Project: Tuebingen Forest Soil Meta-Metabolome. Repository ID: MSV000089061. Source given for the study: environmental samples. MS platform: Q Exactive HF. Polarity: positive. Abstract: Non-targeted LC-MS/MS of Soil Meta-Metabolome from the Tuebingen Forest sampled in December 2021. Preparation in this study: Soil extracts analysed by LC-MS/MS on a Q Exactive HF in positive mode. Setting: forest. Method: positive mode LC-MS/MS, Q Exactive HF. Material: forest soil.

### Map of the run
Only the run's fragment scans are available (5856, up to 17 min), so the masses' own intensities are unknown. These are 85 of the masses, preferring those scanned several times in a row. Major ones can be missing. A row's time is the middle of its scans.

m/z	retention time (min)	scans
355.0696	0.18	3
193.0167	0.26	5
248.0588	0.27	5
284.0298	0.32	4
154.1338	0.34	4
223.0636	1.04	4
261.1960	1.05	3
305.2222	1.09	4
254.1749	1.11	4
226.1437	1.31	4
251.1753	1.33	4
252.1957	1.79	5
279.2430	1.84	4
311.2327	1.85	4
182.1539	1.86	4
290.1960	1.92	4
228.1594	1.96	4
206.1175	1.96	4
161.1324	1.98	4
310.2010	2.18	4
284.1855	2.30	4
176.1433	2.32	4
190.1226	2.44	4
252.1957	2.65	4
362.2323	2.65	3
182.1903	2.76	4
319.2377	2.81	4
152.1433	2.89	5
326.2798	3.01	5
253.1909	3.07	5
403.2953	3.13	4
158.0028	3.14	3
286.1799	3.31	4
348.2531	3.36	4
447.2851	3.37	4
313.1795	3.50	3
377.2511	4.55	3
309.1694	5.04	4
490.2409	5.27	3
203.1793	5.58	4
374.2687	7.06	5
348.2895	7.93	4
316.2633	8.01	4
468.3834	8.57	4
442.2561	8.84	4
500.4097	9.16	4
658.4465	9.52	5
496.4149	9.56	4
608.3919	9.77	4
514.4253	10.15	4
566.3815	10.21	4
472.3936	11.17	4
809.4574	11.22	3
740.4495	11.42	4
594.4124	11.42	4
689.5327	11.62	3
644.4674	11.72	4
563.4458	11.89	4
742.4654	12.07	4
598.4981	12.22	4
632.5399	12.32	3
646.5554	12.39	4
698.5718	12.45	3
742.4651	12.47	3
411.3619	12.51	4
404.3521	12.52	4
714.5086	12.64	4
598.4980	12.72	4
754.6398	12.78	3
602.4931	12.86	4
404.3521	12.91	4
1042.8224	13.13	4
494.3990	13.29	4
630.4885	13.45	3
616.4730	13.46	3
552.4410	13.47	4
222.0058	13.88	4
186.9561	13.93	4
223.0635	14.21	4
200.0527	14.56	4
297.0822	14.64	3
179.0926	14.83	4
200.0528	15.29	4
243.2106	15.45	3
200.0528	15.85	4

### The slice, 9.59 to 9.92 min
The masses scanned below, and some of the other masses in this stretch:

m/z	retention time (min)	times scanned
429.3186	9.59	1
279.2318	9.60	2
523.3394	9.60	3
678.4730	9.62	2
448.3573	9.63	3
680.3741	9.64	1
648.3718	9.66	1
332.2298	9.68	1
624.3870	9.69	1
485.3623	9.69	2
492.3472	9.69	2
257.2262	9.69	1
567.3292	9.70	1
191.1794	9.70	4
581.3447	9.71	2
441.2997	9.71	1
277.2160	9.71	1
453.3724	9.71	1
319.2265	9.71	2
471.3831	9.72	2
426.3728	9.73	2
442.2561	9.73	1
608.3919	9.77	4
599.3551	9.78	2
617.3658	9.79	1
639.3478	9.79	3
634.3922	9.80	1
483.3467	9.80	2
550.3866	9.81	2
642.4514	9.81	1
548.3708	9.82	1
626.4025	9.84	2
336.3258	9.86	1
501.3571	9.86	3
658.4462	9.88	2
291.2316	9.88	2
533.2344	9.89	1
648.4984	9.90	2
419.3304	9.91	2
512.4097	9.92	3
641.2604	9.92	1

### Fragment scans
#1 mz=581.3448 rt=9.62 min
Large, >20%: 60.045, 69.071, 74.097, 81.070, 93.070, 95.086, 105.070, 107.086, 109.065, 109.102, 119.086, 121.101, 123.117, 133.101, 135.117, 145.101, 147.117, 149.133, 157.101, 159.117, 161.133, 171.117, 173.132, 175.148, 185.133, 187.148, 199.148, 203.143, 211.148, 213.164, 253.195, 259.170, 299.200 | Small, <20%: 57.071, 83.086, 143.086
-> Fragments with one fitting formula: 143.086 C11H11+, 119.086 C9H11+, 109.102 C8H13+, 109.065 C7H9O+, 107.086 C8H11+, 105.070 C8H9+, 95.086 C7H11+, 93.070 C7H9+, 83.086 C6H11+. No confident formula. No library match.

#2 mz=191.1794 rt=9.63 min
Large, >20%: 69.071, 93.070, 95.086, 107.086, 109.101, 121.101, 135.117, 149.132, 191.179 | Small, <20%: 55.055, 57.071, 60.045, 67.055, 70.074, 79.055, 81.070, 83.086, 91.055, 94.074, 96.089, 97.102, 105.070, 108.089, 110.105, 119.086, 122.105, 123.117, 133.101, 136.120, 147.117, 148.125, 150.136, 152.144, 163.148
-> Composition C14H23+; not identified further. (p = 1.00).
Assigned peaks: 55.055 = C4H7+ loss of C10H16; 57.071 = C4H9+ loss of C10H14; 67.055 = C5H7+ loss of C9H16; 69.071 = C5H9+ loss of C9H14; 79.055 = C6H7+ loss of C8H16; 81.070 = C6H9+ loss of C8H14; 83.086 = C6H11+ loss of C8H12; 93.070 = C7H9+ loss of C7H14; 95.086 = C7H11+ loss of C7H12; 97.102 = C7H13+ loss of C7H10; 107.086 = C8H11+ loss of C6H12; 109.101 = C8H13+ loss of C6H10; 191.179 = precursor

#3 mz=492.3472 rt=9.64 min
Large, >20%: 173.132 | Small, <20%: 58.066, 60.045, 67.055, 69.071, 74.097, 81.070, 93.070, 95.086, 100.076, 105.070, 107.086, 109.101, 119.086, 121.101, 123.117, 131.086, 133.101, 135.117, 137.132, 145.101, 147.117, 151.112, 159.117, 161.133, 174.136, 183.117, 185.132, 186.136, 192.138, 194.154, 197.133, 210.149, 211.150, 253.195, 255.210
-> Ion formula probably C32H46NO3+. This ion alone may not settle the call. (p = 0.81).
Assigned peaks: 58.066 = C3H8N+; 60.045 = C2H6NO+; 81.070 = C6H9+; 95.086 = C7H11+; 100.076 = C5H10NO+; 109.101 = C8H13+; 151.112 = C10H15O+; 210.149 = C12H20NO2+; 255.210 = C19H27+

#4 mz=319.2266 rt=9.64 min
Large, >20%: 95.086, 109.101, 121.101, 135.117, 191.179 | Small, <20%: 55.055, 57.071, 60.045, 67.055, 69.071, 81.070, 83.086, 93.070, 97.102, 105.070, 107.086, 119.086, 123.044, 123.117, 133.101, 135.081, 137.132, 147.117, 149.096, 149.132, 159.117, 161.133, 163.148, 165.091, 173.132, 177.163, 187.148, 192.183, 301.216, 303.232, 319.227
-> Likely formula C20H30O3 ([M+H]+, ion C20H31O3+). (p = 0.77).
Assigned peaks: 55.055 = C4H7+; 67.055 = C5H7+; 69.071 = C5H9+; 81.070 = C6H9+; 83.086 = C6H11+; 93.070 = C7H9+; 95.086 = C7H11+; 97.102 = C7H13+; 105.070 = C8H9+; 107.086 = C8H11+; 109.101 = C8H13+; 119.086 = C9H11+; 123.044 = C7H7O2+ loss of C13H24O; 137.132 = C10H17+ loss of C10H14O3; 163.148 = C12H19+ loss of C8H12O3; 191.179 = C14H23+ loss of C6H8O3; 319.227 = precursor
Possible structures for C20H30O3 [M+H]+ (probability): CC1(C)CCCC2(C)C1CCC1(C)OC(C(C=O)=CC=O)CC12, p=29%; CC1=CC(=O)OC12CC1C(C)(CCC3C(C)(C)CCCC31C)O2, p=6%; Zerumin A, C=C1CCC2C(C)(C)CCCC2(C)C1CC=C(C=O)CC(=O)O, p=4%; Coronarin D, C=C1CCC2C(C)(C)CCCC2(C)C1CC=C1CC(O)OC1=O, p=4%; other, p=57%

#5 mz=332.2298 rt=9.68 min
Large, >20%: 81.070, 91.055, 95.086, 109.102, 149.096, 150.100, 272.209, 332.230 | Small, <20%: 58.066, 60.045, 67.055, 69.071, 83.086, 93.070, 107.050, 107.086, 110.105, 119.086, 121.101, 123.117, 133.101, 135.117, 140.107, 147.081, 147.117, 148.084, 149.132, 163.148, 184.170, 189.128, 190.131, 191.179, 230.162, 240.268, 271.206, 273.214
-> Likely formula C21H30O3 ([M+H]+, ion C21H31O3+). The selected precursor is its M+1 isotope peak. (p = 0.85)

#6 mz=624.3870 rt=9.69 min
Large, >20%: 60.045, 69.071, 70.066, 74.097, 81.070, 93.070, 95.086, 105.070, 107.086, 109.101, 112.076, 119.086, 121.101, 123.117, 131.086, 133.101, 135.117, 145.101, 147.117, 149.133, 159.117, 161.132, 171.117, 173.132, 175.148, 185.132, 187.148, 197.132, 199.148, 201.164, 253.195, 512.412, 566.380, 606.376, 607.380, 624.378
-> Precursor loses H2O to 606.376. Formula candidates: C30H59NO10P+, score 0.84; C35H55NNaO7+, score 0.11. If right, neutral C30H58NO10P, [M+H]+. Assuming C30H59NO10P+: peaks explained: 606.376 C30H57NO9P+, 253.195 C19H25+, 201.164 C15H21+, 199.148 C15H19+, 197.132 C15H17+, 187.148 C14H19+, 175.148 C13H19+, 119.086 C9H11+, 112.076 C6H10NO+, 109.101 C8H13+, 107.086 C8H11+, 105.070 C8H9+, 95.086 C7H11+, 93.070 C7H9+, 81.070 C6H9+, 74.097 C4H12N+, 70.066 C4H8N+, 69.071 C5H9+, 60.045 C2H6NO+. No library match.

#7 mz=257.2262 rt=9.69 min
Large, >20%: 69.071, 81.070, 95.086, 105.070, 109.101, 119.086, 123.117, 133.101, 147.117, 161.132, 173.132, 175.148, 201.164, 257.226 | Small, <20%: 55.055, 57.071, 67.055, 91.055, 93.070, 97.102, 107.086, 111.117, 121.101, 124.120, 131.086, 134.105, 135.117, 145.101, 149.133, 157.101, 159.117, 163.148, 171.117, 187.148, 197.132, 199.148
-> Composition C19H29+; not identified further. (p = 1.00).
Assigned peaks: 55.055 = C4H7+; 57.071 = C4H9+; 67.055 = C5H7+ loss of C14H22; 69.071 = C5H9+ loss of C14H20; 81.070 = C6H9+ loss of C13H20; 91.055 = C7H7+ loss of C12H22; 93.070 = C7H9+ loss of C12H20; 95.086 = C7H11+ loss of C12H18; 97.102 = C7H13+ loss of C12H16; 105.070 = C8H9+ loss of C11H20; 107.086 = C8H11+ loss of C11H18; 109.101 = C8H13+ loss of C11H16; 111.117 = C8H15+ loss of C11H14; 119.086 = C9H11+ loss of C10H18; 163.148 = C12H19+ loss of C7H10; 175.148 = C13H19+ loss of C6H10; 187.148 = C14H19+ loss of C5H10; 199.148 = C15H19+ loss of C4H10; 201.164 = C15H21+ loss of C4H8; 257.226 = precursor

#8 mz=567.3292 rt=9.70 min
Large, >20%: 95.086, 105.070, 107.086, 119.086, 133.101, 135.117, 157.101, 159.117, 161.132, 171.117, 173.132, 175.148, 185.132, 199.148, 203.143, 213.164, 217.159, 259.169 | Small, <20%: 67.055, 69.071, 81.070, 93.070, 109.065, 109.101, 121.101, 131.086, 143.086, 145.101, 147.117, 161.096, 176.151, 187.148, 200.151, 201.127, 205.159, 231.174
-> Composition C32H48NaO7+; not identified further. This ion alone may not settle the call. (p = 0.98).
Assigned peaks: 67.055 = C5H7+; 69.071 = C5H9+; 81.070 = C6H9+; 93.070 = C7H9+; 95.086 = C7H11+; 105.070 = C8H9+; 107.086 = C8H11+; 109.065 = C7H9O+; 109.101 = C8H13+; 119.086 = C9H11+; 143.086 = C11H11+; 161.096 = C11H13O+; 175.148 = C13H19+; 187.148 = C14H19+; 199.148 = C15H19+; 201.127 = C14H17O+; 203.143 = C14H19O+; 205.159 = C14H21O+; 213.164 = C16H21+; 217.159 = C15H21O+; 231.174 = C16H23O+; 259.169 = C17H23O2+

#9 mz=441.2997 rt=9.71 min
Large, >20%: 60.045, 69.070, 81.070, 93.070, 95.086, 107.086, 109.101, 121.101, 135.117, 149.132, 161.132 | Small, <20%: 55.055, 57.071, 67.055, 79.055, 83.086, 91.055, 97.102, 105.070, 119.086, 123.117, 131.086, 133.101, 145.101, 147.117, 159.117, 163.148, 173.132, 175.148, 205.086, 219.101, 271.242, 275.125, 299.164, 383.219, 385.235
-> Ion formula probably C28H41O4+. A better scan would help confirm this. (p = 0.76).
Assigned peaks: 55.055 = C4H7+; 57.071 = C4H9+; 67.055 = C5H7+; 69.070 = C5H9+; 79.055 = C6H7+; 81.070 = C6H9+; 83.086 = C6H11+; 93.070 = C7H9+; 95.086 = C7H11+; 97.102 = C7H13+; 105.070 = C8H9+; 107.086 = C8H11+; 109.101 = C8H13+; 119.086 = C9H11+; 163.148 = C12H19+; 175.148 = C13H19+; 205.086 = C12H13O3+; 219.101 = C13H15O3+; 299.164 = C19H23O3+ loss of C9H18O

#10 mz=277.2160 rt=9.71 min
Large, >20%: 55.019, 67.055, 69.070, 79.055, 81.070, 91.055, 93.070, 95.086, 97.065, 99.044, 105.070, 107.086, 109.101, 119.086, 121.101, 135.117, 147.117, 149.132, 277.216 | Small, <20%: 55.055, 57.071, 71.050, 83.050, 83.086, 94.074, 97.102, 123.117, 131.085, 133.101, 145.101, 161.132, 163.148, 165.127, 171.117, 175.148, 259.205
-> Composition C18H29O2+; not identified further. (p = 1.00).
Assigned peaks: 55.019 = C3H3O+; 55.055 = C4H7+; 57.071 = C4H9+; 67.055 = C5H7+; 69.070 = C5H9+; 71.050 = C4H7O+; 79.055 = C6H7+ loss of C12H22O2; 81.070 = C6H9+ loss of C12H20O2; 83.050 = C5H7O+ loss of C13H22O; 83.086 = C6H11+ loss of C12H18O2; 91.055 = C7H7+ loss of C11H22O2; 93.070 = C7H9+ loss of C11H20O2; 95.086 = C7H11+ loss of C11H18O2; 97.065 = C6H9O+ loss of C12H20O; 97.102 = C7H13+ loss of C11H16O2; 99.044 = C5H7O2+ loss of C13H22; 105.070 = C8H9+ loss of C10H20O2; 107.086 = C8H11+ loss of C10H18O2; 109.101 = C8H13+ loss of C10H16O2; 119.086 = C9H11+ loss of C9H18O2; 163.148 = C12H19+ loss of C6H10O2; 165.127 = C11H17O+ loss of C7H12O; 175.148 = C13H19+ loss of C5H10O2; 259.205 = C18H27O+ loss of H2O; 277.216 = precursor

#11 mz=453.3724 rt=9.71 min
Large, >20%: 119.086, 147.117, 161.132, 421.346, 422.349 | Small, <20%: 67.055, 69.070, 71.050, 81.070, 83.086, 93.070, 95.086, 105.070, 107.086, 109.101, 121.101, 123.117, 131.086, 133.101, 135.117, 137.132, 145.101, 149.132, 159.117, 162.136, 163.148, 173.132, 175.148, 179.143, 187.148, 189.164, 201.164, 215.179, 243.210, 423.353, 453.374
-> Composition C31H49O2+; not identified further. (p = 1.00).
Assigned peaks: 69.070 = C5H9+; 71.050 = C4H7O+; 81.070 = C6H9+; 83.086 = C6H11+; 93.070 = C7H9+; 95.086 = C7H11+; 105.070 = C8H9+; 107.086 = C8H11+; 109.101 = C8H13+; 119.086 = C9H11+; 137.132 = C10H17+; 163.148 = C12H19+; 175.148 = C13H19+; 187.148 = C14H19+; 189.164 = C14H21+; 201.164 = C15H21+; 243.210 = C18H27+; 421.346 = C30H45O+ loss of CH4O; 453.374 = precursor

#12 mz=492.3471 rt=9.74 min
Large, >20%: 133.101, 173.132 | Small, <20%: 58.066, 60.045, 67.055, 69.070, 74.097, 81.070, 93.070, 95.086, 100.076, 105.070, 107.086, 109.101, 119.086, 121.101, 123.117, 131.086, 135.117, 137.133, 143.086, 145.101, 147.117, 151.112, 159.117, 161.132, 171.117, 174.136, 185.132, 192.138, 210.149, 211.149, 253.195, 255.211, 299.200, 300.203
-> Ion formula probably C32H46NO3+. This ion alone may not settle the call. (p = 0.82).
Assigned peaks: 58.066 = C3H8N+; 60.045 = C2H6NO+; 69.070 = C5H9+; 74.097 = C4H12N+; 81.070 = C6H9+; 93.070 = C7H9+; 95.086 = C7H11+; 100.076 = C5H10NO+; 105.070 = C8H9+; 107.086 = C8H11+; 109.101 = C8H13+; 151.112 = C10H15O+; 210.149 = C12H20NO2+; 253.195 = C19H25+; 255.211 = C19H27+; 299.200 = C20H27O2+ loss of C12H19NO

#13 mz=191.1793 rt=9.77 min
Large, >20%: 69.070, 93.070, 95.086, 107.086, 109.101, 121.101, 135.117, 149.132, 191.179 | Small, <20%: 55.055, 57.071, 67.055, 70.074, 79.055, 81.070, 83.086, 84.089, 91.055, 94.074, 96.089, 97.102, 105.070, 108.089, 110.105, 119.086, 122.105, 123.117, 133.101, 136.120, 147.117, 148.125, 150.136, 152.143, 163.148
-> Composition C14H23+; not identified further. (p = 1.00).
Assigned peaks: 55.055 = C4H7+ loss of C10H16; 57.071 = C4H9+ loss of C10H14; 67.055 = C5H7+ loss of C9H16; 69.070 = C5H9+ loss of C9H14; 79.055 = C6H7+ loss of C8H16; 81.070 = C6H9+ loss of C8H14; 83.086 = C6H11+ loss of C8H12; 93.070 = C7H9+ loss of C7H14; 95.086 = C7H11+ loss of C7H12; 97.102 = C7H13+ loss of C7H10; 107.086 = C8H11+ loss of C6H12; 109.101 = C8H13+ loss of C6H10; 191.179 = precursor

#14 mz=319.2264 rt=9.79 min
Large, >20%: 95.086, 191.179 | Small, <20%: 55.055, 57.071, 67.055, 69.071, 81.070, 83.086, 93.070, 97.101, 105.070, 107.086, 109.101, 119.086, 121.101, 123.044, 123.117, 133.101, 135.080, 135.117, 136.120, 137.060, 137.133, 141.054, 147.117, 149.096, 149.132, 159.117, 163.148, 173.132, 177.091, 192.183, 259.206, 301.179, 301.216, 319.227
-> Composition C20H31O3+; not identified further. (p = 1.00).
Assigned peaks: 69.071 = C5H9+; 81.070 = C6H9+; 83.086 = C6H11+; 93.070 = C7H9+; 95.086 = C7H11+; 107.086 = C8H11+; 109.101 = C8H13+; 123.044 = C7H7O2+ loss of C13H24O; 137.133 = C10H17+ loss of C10H14O3; 191.179 = C14H23+ loss of C6H8O3; 319.227 = precursor

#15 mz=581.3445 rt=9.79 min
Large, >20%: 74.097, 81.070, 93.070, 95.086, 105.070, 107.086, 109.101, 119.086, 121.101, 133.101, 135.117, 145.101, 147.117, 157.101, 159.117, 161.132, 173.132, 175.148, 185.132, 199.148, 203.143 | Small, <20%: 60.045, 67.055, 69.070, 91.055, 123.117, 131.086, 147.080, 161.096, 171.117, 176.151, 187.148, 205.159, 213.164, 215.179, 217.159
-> Ion formula probably C33H50NaO7+. This ion alone may not settle the call. (p = 0.74).
Assigned peaks: 67.055 = C5H7+; 69.070 = C5H9+; 81.070 = C6H9+; 91.055 = C7H7+; 93.070 = C7H9+; 95.086 = C7H11+; 105.070 = C8H9+; 107.086 = C8H11+; 109.101 = C8H13+; 119.086 = C9H11+; 147.080 = C10H11O+; 161.096 = C11H13O+; 175.148 = C13H19+; 187.148 = C14H19+; 199.148 = C15H19+; 203.143 = C14H19O+; 205.159 = C14H21O+; 213.164 = C16H21+; 215.179 = C16H23+; 217.159 = C15H21O+

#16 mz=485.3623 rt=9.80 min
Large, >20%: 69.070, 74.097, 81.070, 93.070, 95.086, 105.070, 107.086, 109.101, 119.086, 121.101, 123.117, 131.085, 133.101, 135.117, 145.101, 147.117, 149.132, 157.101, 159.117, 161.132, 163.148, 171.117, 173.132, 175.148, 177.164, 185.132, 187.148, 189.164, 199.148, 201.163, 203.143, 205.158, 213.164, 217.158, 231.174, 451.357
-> Composition C31H49O4+; not identified further. (p = 1.00). Likely class: Prenol lipids.
Assigned peaks: 69.070 = C5H9+; 81.070 = C6H9+; 93.070 = C7H9+; 95.086 = C7H11+; 105.070 = C8H9+; 107.086 = C8H11+; 109.101 = C8H13+; 119.086 = C9H11+; 163.148 = C12H19+; 175.148 = C13H19+; 177.164 = C13H21+; 187.148 = C14H19+; 189.164 = C14H21+; 199.148 = C15H19+; 201.163 = C15H21+; 203.143 = C14H19O+; 205.158 = C14H21O+; 213.164 = C16H21+; 217.158 = C15H21O+; 231.174 = C16H23O+

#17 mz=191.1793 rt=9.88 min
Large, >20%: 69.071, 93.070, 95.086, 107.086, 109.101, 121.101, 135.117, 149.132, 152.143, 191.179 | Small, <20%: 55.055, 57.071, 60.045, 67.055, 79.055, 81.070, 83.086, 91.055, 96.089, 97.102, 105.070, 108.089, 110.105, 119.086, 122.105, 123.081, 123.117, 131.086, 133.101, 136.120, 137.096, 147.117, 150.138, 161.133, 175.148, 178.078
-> Composition C14H23+; not identified further. (p = 1.00).
Assigned peaks: 55.055 = C4H7+ loss of C10H16; 57.071 = C4H9+ loss of C10H14; 67.055 = C5H7+ loss of C9H16; 69.071 = C5H9+ loss of C9H14; 79.055 = C6H7+ loss of C8H16; 81.070 = C6H9+ loss of C8H14; 83.086 = C6H11+ loss of C8H12; 93.070 = C7H9+ loss of C7H14; 95.086 = C7H11+ loss of C7H12; 97.102 = C7H13+ loss of C7H10; 105.070 = C8H9+ loss of C6H14; 107.086 = C8H11+ loss of C6H12; 109.101 = C8H13+ loss of C6H10; 119.086 = C9H11+ loss of C5H12; 175.148 = C13H19+ loss of CH4; 191.179 = precursor

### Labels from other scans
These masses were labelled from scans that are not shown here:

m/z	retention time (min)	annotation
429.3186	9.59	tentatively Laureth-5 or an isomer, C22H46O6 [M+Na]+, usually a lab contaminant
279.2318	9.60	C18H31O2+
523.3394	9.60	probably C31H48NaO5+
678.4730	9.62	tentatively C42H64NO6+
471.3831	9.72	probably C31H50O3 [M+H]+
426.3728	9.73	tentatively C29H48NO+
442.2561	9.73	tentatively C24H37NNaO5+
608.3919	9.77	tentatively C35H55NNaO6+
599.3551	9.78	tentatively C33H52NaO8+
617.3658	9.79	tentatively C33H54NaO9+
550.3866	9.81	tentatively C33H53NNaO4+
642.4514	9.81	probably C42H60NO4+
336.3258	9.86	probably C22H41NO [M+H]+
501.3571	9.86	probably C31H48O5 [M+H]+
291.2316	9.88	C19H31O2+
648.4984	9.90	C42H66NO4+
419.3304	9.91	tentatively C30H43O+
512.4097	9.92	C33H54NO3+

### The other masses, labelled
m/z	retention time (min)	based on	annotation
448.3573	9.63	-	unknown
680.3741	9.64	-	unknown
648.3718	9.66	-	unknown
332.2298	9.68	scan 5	perhaps an isotope peak of C21H31O3+
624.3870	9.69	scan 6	unknown
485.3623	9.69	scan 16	C31H49O4+
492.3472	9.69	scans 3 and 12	tentatively C32H46NO3+
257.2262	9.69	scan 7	C19H29+
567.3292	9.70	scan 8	probably C32H48NaO7+
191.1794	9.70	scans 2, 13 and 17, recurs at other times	C14H23+ (perhaps background, or a peak's tail)
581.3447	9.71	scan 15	tentatively C33H50NaO7+
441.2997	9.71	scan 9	tentatively C28H41O4+
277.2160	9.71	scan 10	C18H29O2+
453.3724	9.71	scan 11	C31H49O2+
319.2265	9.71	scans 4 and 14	probably C20H30O3 [M+H]+
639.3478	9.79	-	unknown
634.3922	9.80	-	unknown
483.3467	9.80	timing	probably [M+H-H2O]+ of the molecule that gives 501.3571 (C31H48O5)
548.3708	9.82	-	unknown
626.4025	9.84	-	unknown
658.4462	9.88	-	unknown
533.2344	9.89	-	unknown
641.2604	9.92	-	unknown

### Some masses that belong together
- At 9.86 min, 2 masses probably come from one molecule, C31H48O5: 501.3571 [M+H]+ and 483.3467 [M+H-H2O]+.